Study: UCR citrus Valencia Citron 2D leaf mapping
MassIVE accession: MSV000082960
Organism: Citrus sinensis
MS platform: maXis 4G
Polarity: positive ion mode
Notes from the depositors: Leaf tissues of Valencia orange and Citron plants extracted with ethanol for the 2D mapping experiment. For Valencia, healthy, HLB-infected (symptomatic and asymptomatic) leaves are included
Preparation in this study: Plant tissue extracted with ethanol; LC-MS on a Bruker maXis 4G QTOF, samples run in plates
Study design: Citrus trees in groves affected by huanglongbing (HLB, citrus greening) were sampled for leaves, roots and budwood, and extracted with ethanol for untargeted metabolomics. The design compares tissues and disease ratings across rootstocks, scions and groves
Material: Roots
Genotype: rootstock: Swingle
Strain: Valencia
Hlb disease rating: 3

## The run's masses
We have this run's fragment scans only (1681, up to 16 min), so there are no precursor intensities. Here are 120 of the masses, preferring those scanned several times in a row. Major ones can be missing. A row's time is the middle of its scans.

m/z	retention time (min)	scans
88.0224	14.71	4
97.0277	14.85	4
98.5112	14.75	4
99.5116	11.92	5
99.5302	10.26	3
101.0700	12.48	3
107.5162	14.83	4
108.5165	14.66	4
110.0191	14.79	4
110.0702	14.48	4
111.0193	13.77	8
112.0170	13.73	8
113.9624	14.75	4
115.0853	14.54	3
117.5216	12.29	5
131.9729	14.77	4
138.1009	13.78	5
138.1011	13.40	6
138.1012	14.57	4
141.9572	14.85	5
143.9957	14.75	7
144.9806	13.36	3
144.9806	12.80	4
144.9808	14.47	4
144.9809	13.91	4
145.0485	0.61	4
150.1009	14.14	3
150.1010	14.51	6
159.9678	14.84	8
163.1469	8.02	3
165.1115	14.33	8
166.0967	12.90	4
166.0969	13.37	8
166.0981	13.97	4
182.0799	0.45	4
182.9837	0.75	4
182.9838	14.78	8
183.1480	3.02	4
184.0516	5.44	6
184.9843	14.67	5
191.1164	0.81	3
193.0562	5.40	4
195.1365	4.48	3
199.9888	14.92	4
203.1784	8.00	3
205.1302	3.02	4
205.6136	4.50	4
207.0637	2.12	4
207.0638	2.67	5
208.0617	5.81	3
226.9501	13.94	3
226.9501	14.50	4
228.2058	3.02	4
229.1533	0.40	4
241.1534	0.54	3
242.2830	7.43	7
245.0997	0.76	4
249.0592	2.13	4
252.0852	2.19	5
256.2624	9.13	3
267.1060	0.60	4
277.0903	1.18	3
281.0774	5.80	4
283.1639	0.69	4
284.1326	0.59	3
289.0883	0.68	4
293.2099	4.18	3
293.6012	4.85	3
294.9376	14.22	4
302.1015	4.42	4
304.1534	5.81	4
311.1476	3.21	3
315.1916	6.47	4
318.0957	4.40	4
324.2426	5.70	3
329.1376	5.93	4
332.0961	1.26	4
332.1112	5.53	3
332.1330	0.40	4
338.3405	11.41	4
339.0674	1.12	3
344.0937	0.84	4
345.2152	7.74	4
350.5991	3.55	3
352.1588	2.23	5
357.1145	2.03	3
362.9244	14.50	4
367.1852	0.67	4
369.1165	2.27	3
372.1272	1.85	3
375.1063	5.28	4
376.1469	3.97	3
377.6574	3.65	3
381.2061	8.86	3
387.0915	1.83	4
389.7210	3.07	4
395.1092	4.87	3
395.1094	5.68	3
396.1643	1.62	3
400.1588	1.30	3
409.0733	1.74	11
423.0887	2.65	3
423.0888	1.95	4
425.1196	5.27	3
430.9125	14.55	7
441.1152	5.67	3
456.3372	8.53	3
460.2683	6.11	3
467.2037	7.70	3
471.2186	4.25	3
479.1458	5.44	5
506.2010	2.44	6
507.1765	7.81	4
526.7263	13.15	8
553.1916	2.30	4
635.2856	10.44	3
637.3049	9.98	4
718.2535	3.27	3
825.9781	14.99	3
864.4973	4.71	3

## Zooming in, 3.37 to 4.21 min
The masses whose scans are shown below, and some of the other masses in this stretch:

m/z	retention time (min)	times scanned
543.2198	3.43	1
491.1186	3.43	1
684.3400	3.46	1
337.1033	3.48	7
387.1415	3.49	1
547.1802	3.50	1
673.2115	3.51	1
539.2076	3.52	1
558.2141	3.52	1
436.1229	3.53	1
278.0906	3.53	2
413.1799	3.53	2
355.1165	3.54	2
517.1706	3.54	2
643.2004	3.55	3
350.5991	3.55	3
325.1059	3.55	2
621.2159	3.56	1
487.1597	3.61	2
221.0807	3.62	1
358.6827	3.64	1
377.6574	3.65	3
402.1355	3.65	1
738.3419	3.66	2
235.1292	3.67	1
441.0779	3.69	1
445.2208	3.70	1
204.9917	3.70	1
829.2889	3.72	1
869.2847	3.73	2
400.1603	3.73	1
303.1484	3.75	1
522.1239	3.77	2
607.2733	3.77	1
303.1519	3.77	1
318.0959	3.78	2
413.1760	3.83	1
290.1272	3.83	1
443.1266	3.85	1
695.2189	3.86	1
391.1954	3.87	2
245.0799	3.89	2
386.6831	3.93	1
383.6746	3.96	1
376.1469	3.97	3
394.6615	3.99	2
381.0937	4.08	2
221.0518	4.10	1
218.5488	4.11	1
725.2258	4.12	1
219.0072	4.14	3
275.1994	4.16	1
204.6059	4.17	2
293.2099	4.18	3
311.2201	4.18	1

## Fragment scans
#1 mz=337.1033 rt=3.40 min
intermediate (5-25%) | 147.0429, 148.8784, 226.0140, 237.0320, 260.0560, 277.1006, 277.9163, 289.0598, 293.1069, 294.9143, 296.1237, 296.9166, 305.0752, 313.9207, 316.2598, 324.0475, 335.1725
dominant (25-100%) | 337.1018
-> Neutral losses: CH4O to 305.0752. Tentative composition C18H18NaO5+. Another ion of the same compound would help confirm this.

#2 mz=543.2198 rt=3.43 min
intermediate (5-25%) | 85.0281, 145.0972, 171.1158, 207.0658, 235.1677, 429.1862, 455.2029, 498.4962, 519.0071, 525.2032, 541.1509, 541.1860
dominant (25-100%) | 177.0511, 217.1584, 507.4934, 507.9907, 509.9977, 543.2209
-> Neutral losses: H2O to 525.2032. Tentative composition C24H40KO11+. Another ion of the same compound would help confirm this.

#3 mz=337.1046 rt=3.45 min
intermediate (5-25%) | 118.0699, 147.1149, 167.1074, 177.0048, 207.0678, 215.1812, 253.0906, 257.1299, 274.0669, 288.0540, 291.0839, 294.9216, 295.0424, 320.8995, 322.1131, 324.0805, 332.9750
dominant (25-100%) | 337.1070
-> Tentative composition C20H17O5+. A better scan would help confirm this.

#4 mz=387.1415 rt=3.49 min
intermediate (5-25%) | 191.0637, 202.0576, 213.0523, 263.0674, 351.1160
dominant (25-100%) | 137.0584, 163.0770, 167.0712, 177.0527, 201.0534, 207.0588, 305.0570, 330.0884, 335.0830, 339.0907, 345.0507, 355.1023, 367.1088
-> Neutral losses: 2 H2O to 351.1160. Tentative composition C21H23O7+. A better scan would help confirm this. Much of the strong signal is not assigned to this ion.

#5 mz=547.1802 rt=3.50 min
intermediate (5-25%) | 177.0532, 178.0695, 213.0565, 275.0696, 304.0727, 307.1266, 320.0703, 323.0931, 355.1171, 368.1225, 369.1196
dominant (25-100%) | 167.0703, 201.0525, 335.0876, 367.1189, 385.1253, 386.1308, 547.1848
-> Neutral losses: C6H10O5 to 385.1253. Tentative composition C27H31O12+.

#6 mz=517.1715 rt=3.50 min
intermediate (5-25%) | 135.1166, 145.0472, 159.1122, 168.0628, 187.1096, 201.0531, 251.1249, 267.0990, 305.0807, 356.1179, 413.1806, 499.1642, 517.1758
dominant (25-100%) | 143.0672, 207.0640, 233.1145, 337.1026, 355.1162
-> Neutral losses: C6H10O5 to 355.1162, C6H12O6 to 337.1026. Tentative composition C26H29O11+.

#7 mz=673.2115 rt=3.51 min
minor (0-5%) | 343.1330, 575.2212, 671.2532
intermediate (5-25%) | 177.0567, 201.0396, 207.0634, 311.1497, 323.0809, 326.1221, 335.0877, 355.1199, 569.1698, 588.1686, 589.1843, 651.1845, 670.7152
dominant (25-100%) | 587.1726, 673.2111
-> Tentative composition C31H38NaO15+. A better scan would help confirm this.

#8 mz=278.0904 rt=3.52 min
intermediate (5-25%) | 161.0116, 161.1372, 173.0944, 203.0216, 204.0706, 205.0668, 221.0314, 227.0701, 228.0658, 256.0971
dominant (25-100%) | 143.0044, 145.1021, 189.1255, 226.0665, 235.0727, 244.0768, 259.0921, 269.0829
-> Unassigned.

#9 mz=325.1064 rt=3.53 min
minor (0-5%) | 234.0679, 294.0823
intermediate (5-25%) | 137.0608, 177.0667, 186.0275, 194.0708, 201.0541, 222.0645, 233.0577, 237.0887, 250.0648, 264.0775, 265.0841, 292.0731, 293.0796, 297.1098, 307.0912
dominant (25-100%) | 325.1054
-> Neutral losses: CO to 297.1098, CH4O to 293.0796, C2H4O2 to 265.0841. Tentative composition C19H17O5+. A better scan would help confirm this.

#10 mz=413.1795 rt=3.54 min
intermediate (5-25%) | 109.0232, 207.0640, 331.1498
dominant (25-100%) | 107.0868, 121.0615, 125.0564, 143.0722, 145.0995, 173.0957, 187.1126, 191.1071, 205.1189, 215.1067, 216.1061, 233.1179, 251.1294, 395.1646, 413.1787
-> Neutral losses: H2O to 395.1646. Ion formula C20H29O9+; adduct and structure open. A better scan would help confirm this.

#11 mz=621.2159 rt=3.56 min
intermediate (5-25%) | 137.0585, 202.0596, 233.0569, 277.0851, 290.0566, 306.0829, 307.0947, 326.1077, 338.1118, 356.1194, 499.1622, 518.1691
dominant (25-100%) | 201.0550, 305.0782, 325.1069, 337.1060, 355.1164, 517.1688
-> Tentatively COc1cc(C2Oc3c(OC)cc(C=CC(=O)OCC4OC(OC(C)(C)C(=O)O)C(O)C(O)C4O)cc3C2CO)ccc1O or a related isomer (C30H36O14, [M+H]+).

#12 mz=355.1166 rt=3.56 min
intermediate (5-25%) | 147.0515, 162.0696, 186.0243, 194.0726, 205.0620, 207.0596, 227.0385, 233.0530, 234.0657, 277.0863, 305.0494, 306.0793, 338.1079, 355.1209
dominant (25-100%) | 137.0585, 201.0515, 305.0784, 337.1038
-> Neutral losses: H2O to 337.1038. Tentative composition C20H19O6+.

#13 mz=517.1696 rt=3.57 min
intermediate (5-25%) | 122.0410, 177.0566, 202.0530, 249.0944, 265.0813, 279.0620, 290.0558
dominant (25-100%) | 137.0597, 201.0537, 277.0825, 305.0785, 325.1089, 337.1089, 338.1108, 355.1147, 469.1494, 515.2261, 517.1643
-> Ion formula C26H29O11+; adduct and structure open.

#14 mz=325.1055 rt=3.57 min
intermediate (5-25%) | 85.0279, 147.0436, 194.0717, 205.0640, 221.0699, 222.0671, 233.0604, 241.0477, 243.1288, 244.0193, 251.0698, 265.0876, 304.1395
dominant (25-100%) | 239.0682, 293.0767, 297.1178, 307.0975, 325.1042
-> Neutral losses: CH4O to 293.0767. Tentative composition C19H17O5+. A better scan would help confirm this.

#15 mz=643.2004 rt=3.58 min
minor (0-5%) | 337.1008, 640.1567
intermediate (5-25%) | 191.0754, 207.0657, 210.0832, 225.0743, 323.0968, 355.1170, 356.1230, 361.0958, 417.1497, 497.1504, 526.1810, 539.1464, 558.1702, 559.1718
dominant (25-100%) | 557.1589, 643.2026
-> Elutes with scan 11, and together they fit one molecule, C30H36O14, as [M+H]+ there and [M+Na]+ here. Without that clue: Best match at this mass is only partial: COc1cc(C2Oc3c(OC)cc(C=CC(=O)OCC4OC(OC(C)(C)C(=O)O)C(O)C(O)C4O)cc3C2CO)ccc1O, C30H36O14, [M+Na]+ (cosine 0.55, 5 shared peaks).

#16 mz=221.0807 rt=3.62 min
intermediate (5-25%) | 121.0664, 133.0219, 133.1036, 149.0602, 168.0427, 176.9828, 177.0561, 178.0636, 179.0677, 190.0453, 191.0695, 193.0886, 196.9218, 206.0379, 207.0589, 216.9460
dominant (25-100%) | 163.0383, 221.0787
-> Neutral losses: CH2O to 191.0695, C2H2O to 179.0677. Tentative composition C12H13O4+.

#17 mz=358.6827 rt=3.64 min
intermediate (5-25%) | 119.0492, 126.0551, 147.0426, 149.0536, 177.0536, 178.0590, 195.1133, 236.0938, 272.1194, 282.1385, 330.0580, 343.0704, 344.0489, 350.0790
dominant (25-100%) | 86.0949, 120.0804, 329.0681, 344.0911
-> Low-mass fragments fit 126.0551 C6H8NO2+, 120.0804 C8H10N+, 86.0949 C5H12N+. Often a marker: 120.0804 (phenylalanine immonium), 86.0949 (leucine or isoleucine immonium); isomers are possible.

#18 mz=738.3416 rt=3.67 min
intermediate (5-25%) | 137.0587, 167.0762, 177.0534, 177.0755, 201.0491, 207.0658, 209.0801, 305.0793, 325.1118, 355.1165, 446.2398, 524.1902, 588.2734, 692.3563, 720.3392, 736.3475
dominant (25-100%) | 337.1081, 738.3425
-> Unassigned.

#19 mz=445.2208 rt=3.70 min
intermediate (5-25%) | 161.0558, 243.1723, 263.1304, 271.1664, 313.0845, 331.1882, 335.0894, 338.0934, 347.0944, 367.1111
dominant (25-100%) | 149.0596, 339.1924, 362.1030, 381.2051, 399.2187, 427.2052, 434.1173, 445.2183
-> Neutral losses: H2O to 427.2052, CH2O2 + H2O to 381.2051.

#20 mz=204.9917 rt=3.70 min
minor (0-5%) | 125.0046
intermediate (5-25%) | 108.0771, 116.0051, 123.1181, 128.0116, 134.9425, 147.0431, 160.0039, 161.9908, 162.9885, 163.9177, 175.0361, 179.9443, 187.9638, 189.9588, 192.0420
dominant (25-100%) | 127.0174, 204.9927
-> Neutral losses: NH3 to 187.9638. Ion formula C7H7Cl2N2O+; adduct and structure open. A better scan would help confirm this.

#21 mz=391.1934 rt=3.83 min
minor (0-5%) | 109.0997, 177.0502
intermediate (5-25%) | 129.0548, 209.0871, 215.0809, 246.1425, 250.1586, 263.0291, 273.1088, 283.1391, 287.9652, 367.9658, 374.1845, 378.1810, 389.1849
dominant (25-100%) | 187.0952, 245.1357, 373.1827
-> Neutral losses: H2O to 373.1827, C6H10O4 to 245.1357. Tentative composition C18H31O9+. A better scan would help confirm this.
Possible structures for C18H30O9 [M+H]+ (probability): CC(COC(=O)CCCCC(=O)O)OCC(C)OC(=O)CCCCC(=O)O: 0.10; O=C(O)CCCCC(=O)OCCCOCCCOC(=O)CCCCC(=O)O (in silico): 0.04; none of these: 0.86

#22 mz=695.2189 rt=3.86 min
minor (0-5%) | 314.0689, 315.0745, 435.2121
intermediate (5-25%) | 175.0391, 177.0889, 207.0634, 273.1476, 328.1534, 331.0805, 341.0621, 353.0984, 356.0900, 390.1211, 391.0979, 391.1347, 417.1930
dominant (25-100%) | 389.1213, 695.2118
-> Tentative composition C32H39O17+.

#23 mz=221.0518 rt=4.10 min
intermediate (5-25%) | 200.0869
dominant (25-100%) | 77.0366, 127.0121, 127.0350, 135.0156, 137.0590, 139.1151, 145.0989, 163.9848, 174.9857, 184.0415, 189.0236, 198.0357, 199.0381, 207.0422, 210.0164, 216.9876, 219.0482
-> Neutral losses: CH4O to 189.0236.

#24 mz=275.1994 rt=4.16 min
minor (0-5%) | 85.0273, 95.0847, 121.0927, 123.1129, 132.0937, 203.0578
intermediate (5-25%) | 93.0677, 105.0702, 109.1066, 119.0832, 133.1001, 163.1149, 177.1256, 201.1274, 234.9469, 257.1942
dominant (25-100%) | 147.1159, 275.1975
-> Tentative composition C18H27O2+.

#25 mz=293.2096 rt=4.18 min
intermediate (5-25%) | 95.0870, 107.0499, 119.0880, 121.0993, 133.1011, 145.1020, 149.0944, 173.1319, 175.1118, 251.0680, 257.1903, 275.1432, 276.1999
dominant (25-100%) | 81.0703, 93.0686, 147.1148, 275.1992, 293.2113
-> Ion formula C18H29O3+; adduct and structure open.

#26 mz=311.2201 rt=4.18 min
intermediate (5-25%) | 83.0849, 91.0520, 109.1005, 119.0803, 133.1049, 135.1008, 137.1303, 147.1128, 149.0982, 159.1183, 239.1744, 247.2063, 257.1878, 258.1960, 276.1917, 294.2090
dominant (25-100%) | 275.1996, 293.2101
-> Tentative composition C18H31O4+.

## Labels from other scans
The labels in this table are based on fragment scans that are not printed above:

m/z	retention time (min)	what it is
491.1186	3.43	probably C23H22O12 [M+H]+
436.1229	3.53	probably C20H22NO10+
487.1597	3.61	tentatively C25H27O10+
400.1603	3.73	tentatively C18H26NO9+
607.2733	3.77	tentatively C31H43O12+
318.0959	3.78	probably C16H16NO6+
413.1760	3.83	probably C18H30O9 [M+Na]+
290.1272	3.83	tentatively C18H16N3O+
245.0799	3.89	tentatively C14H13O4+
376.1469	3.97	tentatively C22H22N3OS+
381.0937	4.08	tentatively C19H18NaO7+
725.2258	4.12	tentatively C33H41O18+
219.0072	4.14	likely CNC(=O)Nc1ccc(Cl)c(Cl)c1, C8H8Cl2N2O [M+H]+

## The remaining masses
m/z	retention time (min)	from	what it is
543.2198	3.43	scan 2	tentatively C24H40KO11+
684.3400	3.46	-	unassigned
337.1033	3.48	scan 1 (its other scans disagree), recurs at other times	tentatively C18H18NaO5+ (perhaps background, or a peak's tail)
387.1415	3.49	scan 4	tentatively C21H23O7+ (the spectrum may be mixed)
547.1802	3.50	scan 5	tentatively C27H31O12+
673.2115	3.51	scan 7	tentatively C31H38NaO15+
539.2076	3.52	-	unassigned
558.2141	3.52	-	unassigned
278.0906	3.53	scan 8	unassigned
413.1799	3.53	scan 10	probably C20H29O9+
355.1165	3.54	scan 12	tentatively C20H19O6+
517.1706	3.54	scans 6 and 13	tentatively C26H29O11+
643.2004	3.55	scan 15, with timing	probably [M+Na]+ of the molecule that gives 621.2159 (C30H36O14)
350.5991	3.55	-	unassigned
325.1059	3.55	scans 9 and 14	tentatively C19H17O5+
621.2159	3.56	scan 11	tentatively COc1cc(C2Oc3c(OC)cc(C=CC(=O)OCC4OC(OC(C)(C)C(=O)O)C(O)C(O)C4O)cc3C2CO)ccc1O or an isomer, C30H36O14 [M+H]+
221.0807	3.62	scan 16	tentatively C12H13O4+
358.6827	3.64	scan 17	unassigned
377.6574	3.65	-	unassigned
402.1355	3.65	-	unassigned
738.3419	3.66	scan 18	unassigned
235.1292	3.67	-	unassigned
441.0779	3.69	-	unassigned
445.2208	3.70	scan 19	unassigned
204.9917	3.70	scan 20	probably C7H7Cl2N2O+
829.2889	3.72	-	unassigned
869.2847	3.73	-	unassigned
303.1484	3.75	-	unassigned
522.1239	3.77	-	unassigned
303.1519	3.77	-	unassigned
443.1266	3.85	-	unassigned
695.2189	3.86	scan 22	tentatively C32H39O17+
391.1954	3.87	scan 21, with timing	probably [M+H]+ of the molecule that gives 413.1760 (C18H30O9)
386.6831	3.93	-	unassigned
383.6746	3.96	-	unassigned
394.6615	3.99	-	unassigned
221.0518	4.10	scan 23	unassigned
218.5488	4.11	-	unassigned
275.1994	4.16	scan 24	tentatively C18H27O2+
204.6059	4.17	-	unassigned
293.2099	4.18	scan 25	C18H29O3+
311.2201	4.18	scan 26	tentatively C18H31O4+

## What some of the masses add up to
- At 3.56 min, 2 masses probably come from one molecule, tentatively COc1cc(C2Oc3c(OC)cc(C=CC(=O)OCC4OC(OC(C)(C)C(=O)O)C(O)C(O)C4O)cc3C2CO)ccc1O or an isomer (C30H36O14): 621.2159 [M+H]+ and 643.2004 [M+Na]+.
- At 3.83 min, 2 masses probably come from one molecule, C18H30O9: 413.1760 [M+Na]+ and 391.1954 [M+H]+.